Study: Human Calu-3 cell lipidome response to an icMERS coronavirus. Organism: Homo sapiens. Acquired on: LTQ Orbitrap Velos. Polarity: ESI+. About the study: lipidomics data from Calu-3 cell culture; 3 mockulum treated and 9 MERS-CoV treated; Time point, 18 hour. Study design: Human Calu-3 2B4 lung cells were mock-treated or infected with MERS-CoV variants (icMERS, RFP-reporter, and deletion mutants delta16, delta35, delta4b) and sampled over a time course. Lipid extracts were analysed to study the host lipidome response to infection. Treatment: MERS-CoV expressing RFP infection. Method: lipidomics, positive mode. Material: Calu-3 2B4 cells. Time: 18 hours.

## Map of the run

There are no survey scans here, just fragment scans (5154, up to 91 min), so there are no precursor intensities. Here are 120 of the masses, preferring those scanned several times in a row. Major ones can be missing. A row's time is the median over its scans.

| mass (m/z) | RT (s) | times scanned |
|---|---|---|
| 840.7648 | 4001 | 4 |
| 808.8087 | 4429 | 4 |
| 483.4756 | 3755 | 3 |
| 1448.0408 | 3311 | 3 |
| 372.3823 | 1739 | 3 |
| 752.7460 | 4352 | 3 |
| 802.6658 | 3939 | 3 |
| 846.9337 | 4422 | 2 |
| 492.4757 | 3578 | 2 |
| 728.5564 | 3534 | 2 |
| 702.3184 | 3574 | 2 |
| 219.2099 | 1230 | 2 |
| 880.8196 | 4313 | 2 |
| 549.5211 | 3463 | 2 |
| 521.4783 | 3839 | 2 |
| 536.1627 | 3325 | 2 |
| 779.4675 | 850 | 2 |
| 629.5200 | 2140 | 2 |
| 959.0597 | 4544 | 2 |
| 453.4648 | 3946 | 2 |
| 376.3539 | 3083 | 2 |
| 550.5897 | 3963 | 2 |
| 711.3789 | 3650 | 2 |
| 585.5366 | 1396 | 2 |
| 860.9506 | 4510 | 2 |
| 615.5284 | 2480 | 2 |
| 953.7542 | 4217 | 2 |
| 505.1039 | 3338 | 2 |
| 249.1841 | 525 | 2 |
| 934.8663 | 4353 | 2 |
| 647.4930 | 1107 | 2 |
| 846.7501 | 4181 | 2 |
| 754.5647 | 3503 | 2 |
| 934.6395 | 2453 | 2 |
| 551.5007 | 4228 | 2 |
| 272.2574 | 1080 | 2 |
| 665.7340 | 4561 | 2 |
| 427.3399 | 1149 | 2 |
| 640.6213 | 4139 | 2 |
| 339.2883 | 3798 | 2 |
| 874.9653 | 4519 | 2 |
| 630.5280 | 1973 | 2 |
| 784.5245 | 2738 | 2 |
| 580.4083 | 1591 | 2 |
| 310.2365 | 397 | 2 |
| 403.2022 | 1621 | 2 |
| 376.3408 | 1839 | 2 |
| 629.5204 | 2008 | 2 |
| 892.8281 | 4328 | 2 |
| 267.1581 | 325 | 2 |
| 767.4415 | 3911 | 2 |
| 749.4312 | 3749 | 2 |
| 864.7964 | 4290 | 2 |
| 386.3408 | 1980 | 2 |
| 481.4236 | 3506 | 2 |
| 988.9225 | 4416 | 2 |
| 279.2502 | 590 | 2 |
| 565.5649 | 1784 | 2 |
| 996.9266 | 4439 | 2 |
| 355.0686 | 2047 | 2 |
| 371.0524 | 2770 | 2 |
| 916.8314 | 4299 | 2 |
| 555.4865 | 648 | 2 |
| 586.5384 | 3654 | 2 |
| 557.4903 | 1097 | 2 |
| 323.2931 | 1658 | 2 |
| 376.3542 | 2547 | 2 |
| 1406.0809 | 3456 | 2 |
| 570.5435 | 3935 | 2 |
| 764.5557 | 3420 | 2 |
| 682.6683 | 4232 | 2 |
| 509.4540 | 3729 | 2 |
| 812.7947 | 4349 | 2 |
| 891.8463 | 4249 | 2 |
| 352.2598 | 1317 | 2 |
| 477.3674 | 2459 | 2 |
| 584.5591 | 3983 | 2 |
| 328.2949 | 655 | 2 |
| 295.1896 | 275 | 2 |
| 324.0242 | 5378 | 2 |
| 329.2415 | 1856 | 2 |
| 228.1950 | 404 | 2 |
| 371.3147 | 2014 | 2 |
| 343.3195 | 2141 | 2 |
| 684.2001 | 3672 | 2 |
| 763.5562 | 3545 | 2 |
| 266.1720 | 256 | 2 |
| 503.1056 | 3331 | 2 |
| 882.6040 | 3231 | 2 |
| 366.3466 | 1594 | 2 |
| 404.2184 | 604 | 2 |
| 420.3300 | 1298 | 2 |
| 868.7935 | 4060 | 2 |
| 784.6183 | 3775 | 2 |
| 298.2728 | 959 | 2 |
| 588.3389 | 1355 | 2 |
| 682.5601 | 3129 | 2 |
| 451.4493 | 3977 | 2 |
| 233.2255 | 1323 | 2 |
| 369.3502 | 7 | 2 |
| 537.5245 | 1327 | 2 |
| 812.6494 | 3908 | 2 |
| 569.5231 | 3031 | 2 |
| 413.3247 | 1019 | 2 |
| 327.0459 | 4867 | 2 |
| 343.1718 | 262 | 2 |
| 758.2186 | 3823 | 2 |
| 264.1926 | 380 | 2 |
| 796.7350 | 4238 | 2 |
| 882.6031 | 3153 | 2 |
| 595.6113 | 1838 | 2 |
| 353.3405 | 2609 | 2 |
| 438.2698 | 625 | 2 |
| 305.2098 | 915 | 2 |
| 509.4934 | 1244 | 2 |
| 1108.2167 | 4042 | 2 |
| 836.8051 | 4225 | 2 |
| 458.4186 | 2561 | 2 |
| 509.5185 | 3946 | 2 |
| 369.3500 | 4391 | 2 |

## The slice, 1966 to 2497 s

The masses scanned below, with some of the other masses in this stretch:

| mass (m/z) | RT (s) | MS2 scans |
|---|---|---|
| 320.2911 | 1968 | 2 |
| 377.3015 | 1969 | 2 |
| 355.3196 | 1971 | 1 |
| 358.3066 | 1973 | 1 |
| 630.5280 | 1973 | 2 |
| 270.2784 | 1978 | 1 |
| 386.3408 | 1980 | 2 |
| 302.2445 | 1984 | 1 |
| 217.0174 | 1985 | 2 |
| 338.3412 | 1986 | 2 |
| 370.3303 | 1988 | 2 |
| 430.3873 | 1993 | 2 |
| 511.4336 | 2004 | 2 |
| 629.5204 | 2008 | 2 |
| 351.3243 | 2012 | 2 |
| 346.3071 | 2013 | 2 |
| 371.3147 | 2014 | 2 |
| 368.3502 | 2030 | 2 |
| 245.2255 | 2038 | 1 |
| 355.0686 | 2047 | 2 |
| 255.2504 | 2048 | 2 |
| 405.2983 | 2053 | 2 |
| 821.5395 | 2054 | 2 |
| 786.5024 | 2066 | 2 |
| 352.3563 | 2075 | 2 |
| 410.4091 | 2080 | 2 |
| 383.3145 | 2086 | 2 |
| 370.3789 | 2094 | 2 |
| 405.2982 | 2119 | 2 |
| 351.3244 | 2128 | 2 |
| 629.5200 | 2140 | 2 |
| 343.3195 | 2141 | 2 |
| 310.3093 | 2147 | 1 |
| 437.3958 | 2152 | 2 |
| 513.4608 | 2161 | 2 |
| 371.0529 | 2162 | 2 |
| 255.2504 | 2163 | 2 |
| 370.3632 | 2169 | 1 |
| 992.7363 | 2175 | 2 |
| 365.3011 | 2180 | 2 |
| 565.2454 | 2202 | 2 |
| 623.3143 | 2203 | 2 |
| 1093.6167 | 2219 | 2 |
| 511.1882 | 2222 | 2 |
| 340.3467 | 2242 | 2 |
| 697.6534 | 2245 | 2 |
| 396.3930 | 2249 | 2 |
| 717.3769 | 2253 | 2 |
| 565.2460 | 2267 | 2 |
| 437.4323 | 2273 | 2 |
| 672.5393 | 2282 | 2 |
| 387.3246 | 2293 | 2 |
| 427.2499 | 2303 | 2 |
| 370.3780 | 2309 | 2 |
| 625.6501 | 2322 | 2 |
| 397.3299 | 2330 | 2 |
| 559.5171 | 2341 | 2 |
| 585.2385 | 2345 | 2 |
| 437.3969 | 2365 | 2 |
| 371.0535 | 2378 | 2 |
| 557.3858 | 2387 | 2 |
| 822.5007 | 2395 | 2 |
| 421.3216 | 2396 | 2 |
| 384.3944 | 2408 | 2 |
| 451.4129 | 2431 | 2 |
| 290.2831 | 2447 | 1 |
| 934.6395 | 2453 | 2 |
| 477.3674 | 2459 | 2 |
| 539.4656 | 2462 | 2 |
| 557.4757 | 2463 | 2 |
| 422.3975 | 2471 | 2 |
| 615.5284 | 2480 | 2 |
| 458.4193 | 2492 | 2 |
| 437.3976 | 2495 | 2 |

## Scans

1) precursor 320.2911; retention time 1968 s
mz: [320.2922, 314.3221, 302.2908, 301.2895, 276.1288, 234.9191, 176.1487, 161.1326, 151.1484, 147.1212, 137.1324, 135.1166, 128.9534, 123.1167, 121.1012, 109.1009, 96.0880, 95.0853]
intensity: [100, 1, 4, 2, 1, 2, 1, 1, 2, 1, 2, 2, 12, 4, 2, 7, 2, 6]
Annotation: Tentative composition C19H39NNaO+. This ion alone may not settle the call. Confidence 0.79.
Peak formulas, by exact mass: 320.2922 C19H39NNaO+ precursor; 151.1484 C11H19+; 137.1324 C10H17+; 135.1166 C10H15+; 123.1167 C9H15+; 121.1012 C9H13+; 109.1009 C8H13+; 95.0853 C7H11+

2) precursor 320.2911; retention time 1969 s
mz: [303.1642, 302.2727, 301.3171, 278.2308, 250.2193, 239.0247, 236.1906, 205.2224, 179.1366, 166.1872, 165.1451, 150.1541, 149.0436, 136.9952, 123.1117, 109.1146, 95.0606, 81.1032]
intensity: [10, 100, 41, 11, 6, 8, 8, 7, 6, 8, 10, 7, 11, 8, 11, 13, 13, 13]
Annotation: Tentative composition C19H39NNaO+. This ion alone may not settle the call. Some main peaks are unassigned, so the spectrum may be mixed.

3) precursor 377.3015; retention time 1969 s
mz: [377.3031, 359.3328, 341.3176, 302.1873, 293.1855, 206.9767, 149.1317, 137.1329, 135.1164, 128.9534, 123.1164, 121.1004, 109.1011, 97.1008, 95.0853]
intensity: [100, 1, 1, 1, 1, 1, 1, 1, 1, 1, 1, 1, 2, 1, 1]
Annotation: Likely formula C22H42O3 ([M+Na]+, ion C22H42NaO3+). Confidence 0.81. Class: Fatty Acyls. This ion alone may not settle the call.
Peak formulas, by exact mass: 377.3031 C22H42NaO3+ precursor; 149.1317 C11H17+; 137.1329 C10H17+; 135.1164 C10H15+; 123.1164 C9H15+; 121.1004 C9H13+; 109.1011 C8H13+; 97.1008 C7H13+; 95.0853 C7H11+

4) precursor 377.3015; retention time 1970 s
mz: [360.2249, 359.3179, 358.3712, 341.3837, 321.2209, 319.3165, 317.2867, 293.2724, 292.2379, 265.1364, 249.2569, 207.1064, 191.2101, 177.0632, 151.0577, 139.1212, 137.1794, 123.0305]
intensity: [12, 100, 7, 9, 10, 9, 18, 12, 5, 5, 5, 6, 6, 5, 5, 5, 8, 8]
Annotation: Tentative composition C22H42NaO3+. This ion alone may not settle the call. Some main peaks are unassigned, so the spectrum may be mixed.

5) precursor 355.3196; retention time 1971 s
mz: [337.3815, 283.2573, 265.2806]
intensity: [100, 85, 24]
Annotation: Elutes with scan 3, and together they fit one molecule, C22H42O3, as [M+Na]+ there and [M+H]+ here. The ion is then C22H43O3+.

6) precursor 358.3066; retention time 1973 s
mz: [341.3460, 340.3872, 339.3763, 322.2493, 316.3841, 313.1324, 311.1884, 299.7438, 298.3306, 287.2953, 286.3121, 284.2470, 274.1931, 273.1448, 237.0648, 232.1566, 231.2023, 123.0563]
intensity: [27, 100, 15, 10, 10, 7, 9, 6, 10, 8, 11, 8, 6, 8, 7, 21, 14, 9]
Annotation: Tentative composition C22H41NNaO+. This ion alone may not settle the call. Some main peaks are unassigned, so the spectrum may be mixed.

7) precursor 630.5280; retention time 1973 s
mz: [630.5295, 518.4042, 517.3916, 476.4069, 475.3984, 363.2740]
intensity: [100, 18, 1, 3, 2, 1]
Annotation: Likely inorganic or metal-containing ion. This scan alone may not settle the call. Confidence 0.78.

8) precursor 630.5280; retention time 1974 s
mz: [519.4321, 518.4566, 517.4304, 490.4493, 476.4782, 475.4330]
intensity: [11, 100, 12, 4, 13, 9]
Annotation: Likely inorganic or metal-containing ion. This scan alone may not settle the call. Confidence 0.78.

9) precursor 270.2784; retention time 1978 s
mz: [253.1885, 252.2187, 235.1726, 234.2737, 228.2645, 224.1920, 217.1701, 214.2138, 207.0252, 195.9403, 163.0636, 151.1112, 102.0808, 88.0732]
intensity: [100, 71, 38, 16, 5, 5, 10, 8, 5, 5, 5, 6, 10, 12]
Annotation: Tentative composition C17H36NO+. This scan alone may not settle the call. Some main peaks are unassigned, so the spectrum may be mixed.

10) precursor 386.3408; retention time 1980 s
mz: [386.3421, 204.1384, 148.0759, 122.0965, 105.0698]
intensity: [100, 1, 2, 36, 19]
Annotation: Tentatively the lipid FA 18:1 amide of phenethylamine (C26H43NO, [M+H]+). Confidence 0.52.
Peak formulas, by exact mass: 386.3421 C26H44NO+ precursor; 204.1384 C13H18NO+; 148.0759 C9H10NO+; 122.0965 C8H12N+; 105.0698 C8H9+

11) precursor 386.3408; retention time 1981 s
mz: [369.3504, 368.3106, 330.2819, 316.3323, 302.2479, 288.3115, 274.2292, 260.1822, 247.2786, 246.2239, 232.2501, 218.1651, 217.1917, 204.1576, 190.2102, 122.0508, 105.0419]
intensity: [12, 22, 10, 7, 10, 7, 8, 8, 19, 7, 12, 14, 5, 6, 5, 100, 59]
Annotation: Composition C26H44NO+; not identified further. This scan alone may not settle the call. Some main peaks are unassigned, so the spectrum may be mixed.

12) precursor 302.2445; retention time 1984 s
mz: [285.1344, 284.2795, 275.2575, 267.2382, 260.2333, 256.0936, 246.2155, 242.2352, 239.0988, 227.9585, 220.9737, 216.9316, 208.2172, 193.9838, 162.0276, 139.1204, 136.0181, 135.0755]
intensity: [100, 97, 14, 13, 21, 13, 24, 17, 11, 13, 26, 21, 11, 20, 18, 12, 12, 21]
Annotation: Composition C18H33NNaO+; not identified further. This ion alone may not settle the call. Some main peaks are unassigned, so the spectrum may be mixed.

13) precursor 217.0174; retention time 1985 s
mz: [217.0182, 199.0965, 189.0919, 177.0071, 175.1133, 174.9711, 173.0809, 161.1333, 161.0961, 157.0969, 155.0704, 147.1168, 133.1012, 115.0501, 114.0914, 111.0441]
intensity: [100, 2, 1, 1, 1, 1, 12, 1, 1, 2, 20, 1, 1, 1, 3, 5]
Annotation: Low-mass fragments fit 111.0441 C6H7O2+.

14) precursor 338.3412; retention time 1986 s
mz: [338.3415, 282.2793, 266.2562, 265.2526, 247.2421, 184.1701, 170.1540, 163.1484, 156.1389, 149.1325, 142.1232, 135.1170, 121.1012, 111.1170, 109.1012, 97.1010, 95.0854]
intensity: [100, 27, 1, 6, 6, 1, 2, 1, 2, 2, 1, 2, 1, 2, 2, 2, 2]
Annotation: Likely formula C22H43NO ([M+H]+, ion C22H44NO+). Confidence 0.94.
Possible structures for C22H43NO [M+H]+ (probability): N-tert-butyloctadec-9-enamide, CCCCCCCCC=CCCCCCCCC(=O)NC(C)(C)C (0.12); other (0.88)
Peak formulas, by exact mass: 338.3415 C22H44NO+ precursor; 282.2793 C18H36NO+; 265.2526 C18H33O+; 184.1701 C11H22NO+; 170.1540 C10H20NO+; 163.1484 C12H19+; 156.1389 C9H18NO+; 149.1325 C11H17+; 142.1232 C8H16NO+; 135.1170 C10H15+; 121.1012 C9H13+; 111.1170 C8H15+; 109.1012 C8H13+; 97.1010 C7H13+; 95.0854 C7H11+

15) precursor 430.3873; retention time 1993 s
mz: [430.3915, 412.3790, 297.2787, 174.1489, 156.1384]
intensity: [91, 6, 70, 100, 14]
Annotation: Likely formula C25H51NO4 ([M+H]+, ion C25H52NO4+). Confidence 0.98.
Possible structures for C25H51NO4 [M+H]+ (probability): CCCCCCCCCCCCCCCC(=O)OC(C)CN(CC(C)O)CC(C)O (in silico) (0.17); other (0.83)
Peak formulas, by exact mass: 430.3915 C25H52NO4+ precursor; 412.3790 C25H50NO3+; 297.2787 C19H37O2+; 174.1489 C9H20NO2+; 156.1384 C9H18NO+

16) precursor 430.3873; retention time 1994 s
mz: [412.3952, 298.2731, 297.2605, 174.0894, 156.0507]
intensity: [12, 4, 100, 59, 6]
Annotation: Composition C25H52NO4+; not identified further. This scan alone may not settle the call. Some main peaks are unassigned, so the spectrum may be mixed.

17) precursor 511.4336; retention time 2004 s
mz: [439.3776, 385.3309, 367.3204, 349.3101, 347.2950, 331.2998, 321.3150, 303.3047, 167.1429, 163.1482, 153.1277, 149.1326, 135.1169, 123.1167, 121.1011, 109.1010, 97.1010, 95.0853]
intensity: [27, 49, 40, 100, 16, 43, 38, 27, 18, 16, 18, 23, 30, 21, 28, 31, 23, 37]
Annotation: Tentative composition C31H59O5+. Confidence 0.70.
Peak formulas, by exact mass: 439.3776 C27H51O4+; 385.3309 C23H45O4+; 367.3204 C23H43O3+; 349.3101 C23H41O2+; 321.3150 C22H41O+; 303.3047 C22H39+; 167.1429 C11H19O+; 163.1482 C12H19+; 153.1277 C10H17O+; 149.1326 C11H17+; 135.1169 C10H15+; 123.1167 C9H15+; 121.1011 C9H13+; 109.1010 C8H13+; 97.1010 C7H13+; 95.0853 C7H11+

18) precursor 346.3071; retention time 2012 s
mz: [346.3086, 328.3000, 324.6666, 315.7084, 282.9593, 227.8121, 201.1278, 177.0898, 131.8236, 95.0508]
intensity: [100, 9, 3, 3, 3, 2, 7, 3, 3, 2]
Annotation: Tentative composition C21H41NNaO+. This ion alone may not settle the call.

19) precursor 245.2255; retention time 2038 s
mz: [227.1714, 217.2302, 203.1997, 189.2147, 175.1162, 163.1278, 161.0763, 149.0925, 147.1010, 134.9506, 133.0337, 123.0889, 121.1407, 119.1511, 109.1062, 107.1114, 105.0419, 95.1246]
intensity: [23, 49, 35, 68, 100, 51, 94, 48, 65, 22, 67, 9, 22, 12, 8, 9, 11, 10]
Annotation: Tentative composition C18H29+. This ion alone may not settle the call. Some main peaks are unassigned, so the spectrum may be mixed.

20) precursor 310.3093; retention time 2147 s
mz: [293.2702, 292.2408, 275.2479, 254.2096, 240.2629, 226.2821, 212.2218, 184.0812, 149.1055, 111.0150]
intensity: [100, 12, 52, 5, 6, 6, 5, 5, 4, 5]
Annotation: Tentative composition C20H40NO+.

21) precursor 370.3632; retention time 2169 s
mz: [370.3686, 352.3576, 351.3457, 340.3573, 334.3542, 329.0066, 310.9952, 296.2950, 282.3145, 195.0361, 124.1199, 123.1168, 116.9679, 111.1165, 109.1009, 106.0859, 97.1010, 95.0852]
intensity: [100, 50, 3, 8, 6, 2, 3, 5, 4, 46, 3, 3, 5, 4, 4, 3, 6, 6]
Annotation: Low-mass fragments fit 123.1168 C9H15+, 111.1165 C8H15+, 109.1009 C8H13+, 106.0859 C4H12NO2+, 97.1010 C7H13+, 95.0852 C7H11+.

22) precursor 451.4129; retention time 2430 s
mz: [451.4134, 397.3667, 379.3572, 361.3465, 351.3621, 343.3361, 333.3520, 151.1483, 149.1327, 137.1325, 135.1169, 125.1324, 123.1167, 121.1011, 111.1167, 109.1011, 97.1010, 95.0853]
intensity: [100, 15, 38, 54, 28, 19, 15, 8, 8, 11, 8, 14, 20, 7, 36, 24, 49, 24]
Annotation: Composition C29H55O3+; not identified further. Confidence 0.93.
Peak formulas, by exact mass: 451.4134 C29H55O3+ precursor; 397.3667 C25H49O3+; 379.3572 C25H47O2+; 361.3465 C25H45O+; 351.3621 C24H47O+; 333.3520 C24H45+; 151.1483 C11H19+; 149.1327 C11H17+; 137.1325 C10H17+; 135.1169 C10H15+; 125.1324 C9H17+; 123.1167 C9H15+; 121.1011 C9H13+; 111.1167 C8H15+; 109.1011 C8H13+; 97.1010 C7H13+; 95.0853 C7H11+

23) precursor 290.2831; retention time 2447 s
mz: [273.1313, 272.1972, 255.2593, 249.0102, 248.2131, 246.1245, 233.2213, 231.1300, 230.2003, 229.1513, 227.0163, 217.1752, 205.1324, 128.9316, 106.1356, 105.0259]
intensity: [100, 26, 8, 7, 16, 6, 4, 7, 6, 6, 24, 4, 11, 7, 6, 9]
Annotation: Tentative composition C20H36N+. Some main peaks are unassigned, so the spectrum may be mixed.

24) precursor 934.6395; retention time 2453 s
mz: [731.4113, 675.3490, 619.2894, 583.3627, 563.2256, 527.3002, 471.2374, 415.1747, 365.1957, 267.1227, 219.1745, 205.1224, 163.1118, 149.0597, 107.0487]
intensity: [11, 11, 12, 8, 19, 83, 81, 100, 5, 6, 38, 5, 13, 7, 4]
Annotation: Tentatively CC(C)(C)c1cc(CCC(=O)OCC(CO)(COC(=O)CCc2cc(C(C)(C)C)c(O)c(C(C)(C)C)c2)COC(=O)CCc2cc(C(C)(C)C)c(O)c(C(C)(C)C)c2)cc(C(C)(C)C)c1O (C56H84O10, [M+NH4]+). Confidence 0.68.
Possible structures for C56H84O10 [M+NH4]+ (probability): CC(C)(C)c1cc(CCC(=O)OCC(CO)(COC(=O)CCc2cc(C(C)(C)C)c(O)c(C(C)(C)C)c2)COC(=O)CCc2cc(C(C)(C)C)c(O)c(C(C)(C)C)c2)cc(C(C)(C)C)c1O (0.68); other (0.32)
Peak formulas, by exact mass: 583.3627 C35H51O7+; 527.3002 C31H43O7+; 471.2374 C27H35O7+; 415.1747 C23H27O7+; 365.1957 C20H29O6+; 267.1227 C14H19O5+; 219.1745 C15H23O+; 205.1224 C13H17O2+; 163.1118 C11H15O+; 149.0597 C9H9O2+; 107.0487 C7H7O+

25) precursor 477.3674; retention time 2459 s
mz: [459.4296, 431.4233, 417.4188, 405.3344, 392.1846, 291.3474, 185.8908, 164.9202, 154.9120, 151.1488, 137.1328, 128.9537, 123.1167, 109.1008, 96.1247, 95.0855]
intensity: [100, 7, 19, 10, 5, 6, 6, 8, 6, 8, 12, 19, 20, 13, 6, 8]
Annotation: Low-mass fragments fit 151.1488 C11H19+, 137.1328 C10H17+, 123.1167 C9H15+, 109.1008 C8H13+, 95.0855 C7H11+.

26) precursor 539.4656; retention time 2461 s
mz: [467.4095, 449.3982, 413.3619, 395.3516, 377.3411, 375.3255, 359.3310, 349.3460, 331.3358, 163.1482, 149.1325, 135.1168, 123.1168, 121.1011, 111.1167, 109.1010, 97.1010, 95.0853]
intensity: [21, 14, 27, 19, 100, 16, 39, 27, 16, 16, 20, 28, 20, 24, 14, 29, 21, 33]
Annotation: Ranked ion formulas (unconfirmed): C33H63O5+, score 0.87. The first would be C33H62O5 as [M+H]+. If C33H63O5+: peaks explained: 467.4095 C29H55O4+, 449.3982 C29H53O3+, 413.3619 C25H49O4+, 395.3516 C25H47O3+, 377.3411 C25H45O2+, 349.3460 C24H45O+, 331.3358 C24H43+, 163.1482 C12H19+, 149.1325 C11H17+, 135.1168 C10H15+, 123.1168 C9H15+, 121.1011 C9H13+, 111.1167 C8H15+, 109.1010 C8H13+, 97.1010 C7H13+, 95.0853 C7H11+.

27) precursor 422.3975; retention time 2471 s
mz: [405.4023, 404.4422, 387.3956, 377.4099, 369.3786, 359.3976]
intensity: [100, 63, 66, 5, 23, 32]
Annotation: Tentative composition C27H52NO2+. This scan alone may not settle the call. Some main peaks are unassigned, so the spectrum may be mixed.

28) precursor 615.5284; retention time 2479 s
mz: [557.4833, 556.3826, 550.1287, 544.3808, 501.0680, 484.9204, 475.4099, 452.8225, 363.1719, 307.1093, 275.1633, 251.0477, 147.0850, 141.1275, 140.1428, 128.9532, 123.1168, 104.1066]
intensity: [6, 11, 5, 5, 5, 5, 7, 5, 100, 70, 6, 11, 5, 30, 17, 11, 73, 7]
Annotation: Low-mass fragments fit 141.1275 C9H17O+, 140.1428 C9H18N+, 123.1168 C9H15+, 104.1066 C5H14NO+.

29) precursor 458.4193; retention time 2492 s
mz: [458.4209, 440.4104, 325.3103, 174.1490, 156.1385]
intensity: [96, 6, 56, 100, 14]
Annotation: Likely formula C27H55NO4 ([M+H]+, ion C27H56NO4+). Confidence 0.94. Class: Fatty Acyls.
Possible structures for C27H55NO4 [M+H]+ (probability): CCCCCCCCCCCCCCCCCC(=O)OC(C)CN(CC(C)O)CC(C)O (in silico) (0.10); other (0.90)
Peak formulas, by exact mass: 458.4209 C27H56NO4+ precursor; 440.4104 C27H54NO3+; 325.3103 C21H41O2+; 174.1490 C9H20NO2+; 156.1385 C9H18NO+

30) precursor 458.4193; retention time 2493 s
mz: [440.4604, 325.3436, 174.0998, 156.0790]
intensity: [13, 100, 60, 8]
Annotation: Composition C27H56NO4+; not identified further. This scan alone may not settle the call.

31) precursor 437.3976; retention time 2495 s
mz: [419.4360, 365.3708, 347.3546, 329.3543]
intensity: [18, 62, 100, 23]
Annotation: Tentative composition C28H53O3+. This scan alone may not settle the call. Some main peaks are unassigned, so the spectrum may be mixed.

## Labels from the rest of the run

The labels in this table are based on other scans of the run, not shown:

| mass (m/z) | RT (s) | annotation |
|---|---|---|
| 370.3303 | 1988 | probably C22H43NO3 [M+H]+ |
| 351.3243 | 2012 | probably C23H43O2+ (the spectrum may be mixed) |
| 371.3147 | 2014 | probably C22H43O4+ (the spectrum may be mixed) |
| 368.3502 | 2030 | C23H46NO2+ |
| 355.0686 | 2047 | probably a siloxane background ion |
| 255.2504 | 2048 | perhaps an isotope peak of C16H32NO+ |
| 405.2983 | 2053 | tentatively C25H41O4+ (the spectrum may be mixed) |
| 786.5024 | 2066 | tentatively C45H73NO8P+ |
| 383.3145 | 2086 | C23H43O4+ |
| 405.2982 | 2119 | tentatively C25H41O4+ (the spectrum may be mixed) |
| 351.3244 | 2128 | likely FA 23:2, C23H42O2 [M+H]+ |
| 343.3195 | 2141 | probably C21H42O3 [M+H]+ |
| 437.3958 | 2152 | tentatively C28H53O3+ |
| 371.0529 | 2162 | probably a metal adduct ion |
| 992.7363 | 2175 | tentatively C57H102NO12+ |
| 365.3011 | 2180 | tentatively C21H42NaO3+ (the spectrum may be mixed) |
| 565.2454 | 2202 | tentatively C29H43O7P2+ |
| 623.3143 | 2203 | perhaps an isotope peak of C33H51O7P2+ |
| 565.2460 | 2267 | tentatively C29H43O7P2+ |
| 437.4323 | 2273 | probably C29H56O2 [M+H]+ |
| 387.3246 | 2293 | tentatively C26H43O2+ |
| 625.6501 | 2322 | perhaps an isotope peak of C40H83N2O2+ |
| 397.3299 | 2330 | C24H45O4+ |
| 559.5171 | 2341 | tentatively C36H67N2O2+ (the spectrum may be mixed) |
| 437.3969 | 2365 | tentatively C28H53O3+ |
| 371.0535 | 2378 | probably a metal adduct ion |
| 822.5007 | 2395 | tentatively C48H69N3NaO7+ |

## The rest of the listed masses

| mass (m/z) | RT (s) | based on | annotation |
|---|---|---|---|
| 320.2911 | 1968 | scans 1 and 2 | tentatively C19H39NNaO+ |
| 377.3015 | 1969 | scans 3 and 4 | probably C22H42O3 [M+Na]+ |
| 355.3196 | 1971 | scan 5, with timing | probably [M+H]+ of the molecule that gives 377.3015 (C22H42O3) |
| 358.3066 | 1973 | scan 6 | tentatively C22H41NNaO+ (the spectrum may be mixed) |
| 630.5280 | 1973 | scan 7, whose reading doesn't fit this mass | not assigned |
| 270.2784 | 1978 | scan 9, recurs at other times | tentatively C17H36NO+ (the spectrum may be mixed) (perhaps background, or a peak's tail) |
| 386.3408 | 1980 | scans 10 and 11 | tentatively FA 18:1 amide of phenethylamine, C26H43NO [M+H]+ |
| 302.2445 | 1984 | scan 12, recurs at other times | probably C18H33NNaO+ (the spectrum may be mixed) (perhaps background, or a peak's tail) |
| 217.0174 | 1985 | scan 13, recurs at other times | not assigned (perhaps background, or a peak's tail) |
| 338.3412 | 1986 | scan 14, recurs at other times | probably C22H43NO [M+H]+ (perhaps background, or a peak's tail) |
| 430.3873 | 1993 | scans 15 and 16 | probably C25H51NO4 [M+H]+ |
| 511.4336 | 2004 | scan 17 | tentatively C31H59O5+ |
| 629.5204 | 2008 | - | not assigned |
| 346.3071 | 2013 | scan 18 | tentatively C21H41NNaO+ |
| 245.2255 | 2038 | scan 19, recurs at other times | tentatively C18H29+ (the spectrum may be mixed) (perhaps background, or a peak's tail) |
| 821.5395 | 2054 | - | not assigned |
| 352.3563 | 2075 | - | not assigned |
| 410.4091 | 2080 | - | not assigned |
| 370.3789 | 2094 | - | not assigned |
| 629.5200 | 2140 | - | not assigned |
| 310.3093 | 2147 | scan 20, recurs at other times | tentatively C20H40NO+ (perhaps background, or a peak's tail) |
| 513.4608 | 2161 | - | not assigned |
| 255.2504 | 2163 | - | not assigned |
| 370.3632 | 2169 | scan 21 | not assigned |
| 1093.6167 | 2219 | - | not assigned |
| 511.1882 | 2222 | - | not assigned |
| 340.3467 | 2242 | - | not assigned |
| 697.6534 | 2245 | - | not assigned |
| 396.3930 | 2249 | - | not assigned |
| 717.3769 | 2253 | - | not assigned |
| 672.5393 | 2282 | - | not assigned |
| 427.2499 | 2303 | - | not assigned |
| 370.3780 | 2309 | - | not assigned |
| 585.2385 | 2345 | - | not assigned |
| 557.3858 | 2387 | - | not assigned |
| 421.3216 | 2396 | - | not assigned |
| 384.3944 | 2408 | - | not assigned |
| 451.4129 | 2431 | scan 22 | C29H55O3+ |
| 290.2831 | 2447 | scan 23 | tentatively C20H36N+ (the spectrum may be mixed) |
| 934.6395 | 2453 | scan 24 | tentatively CC(C)(C)c1cc(CCC(=O)OCC(CO)(COC(=O)CCc2cc(C(C)(C)C)c(O)c(C(C)(C)C)c2)COC(=O)CCc2cc(C(C)(C)C)c(O)c(C(C)(C)C)c2)cc(C(C)(C)C)c1O, C56H84O10 [M+NH4]+, usually a lab contaminant |
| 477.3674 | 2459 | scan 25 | not assigned |
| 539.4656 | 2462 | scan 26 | not assigned |
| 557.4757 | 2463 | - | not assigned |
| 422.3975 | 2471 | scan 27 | tentatively C27H52NO2+ (the spectrum may be mixed) |
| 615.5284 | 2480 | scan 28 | not assigned |
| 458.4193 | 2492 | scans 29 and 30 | probably C27H55NO4 [M+H]+ |
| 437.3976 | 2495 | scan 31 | tentatively C28H53O3+ (the spectrum may be mixed) |

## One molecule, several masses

- At 1969 s, 2 masses probably come from one molecule, C22H42O3: 377.3015 [M+Na]+ and 355.3196 [M+H]+.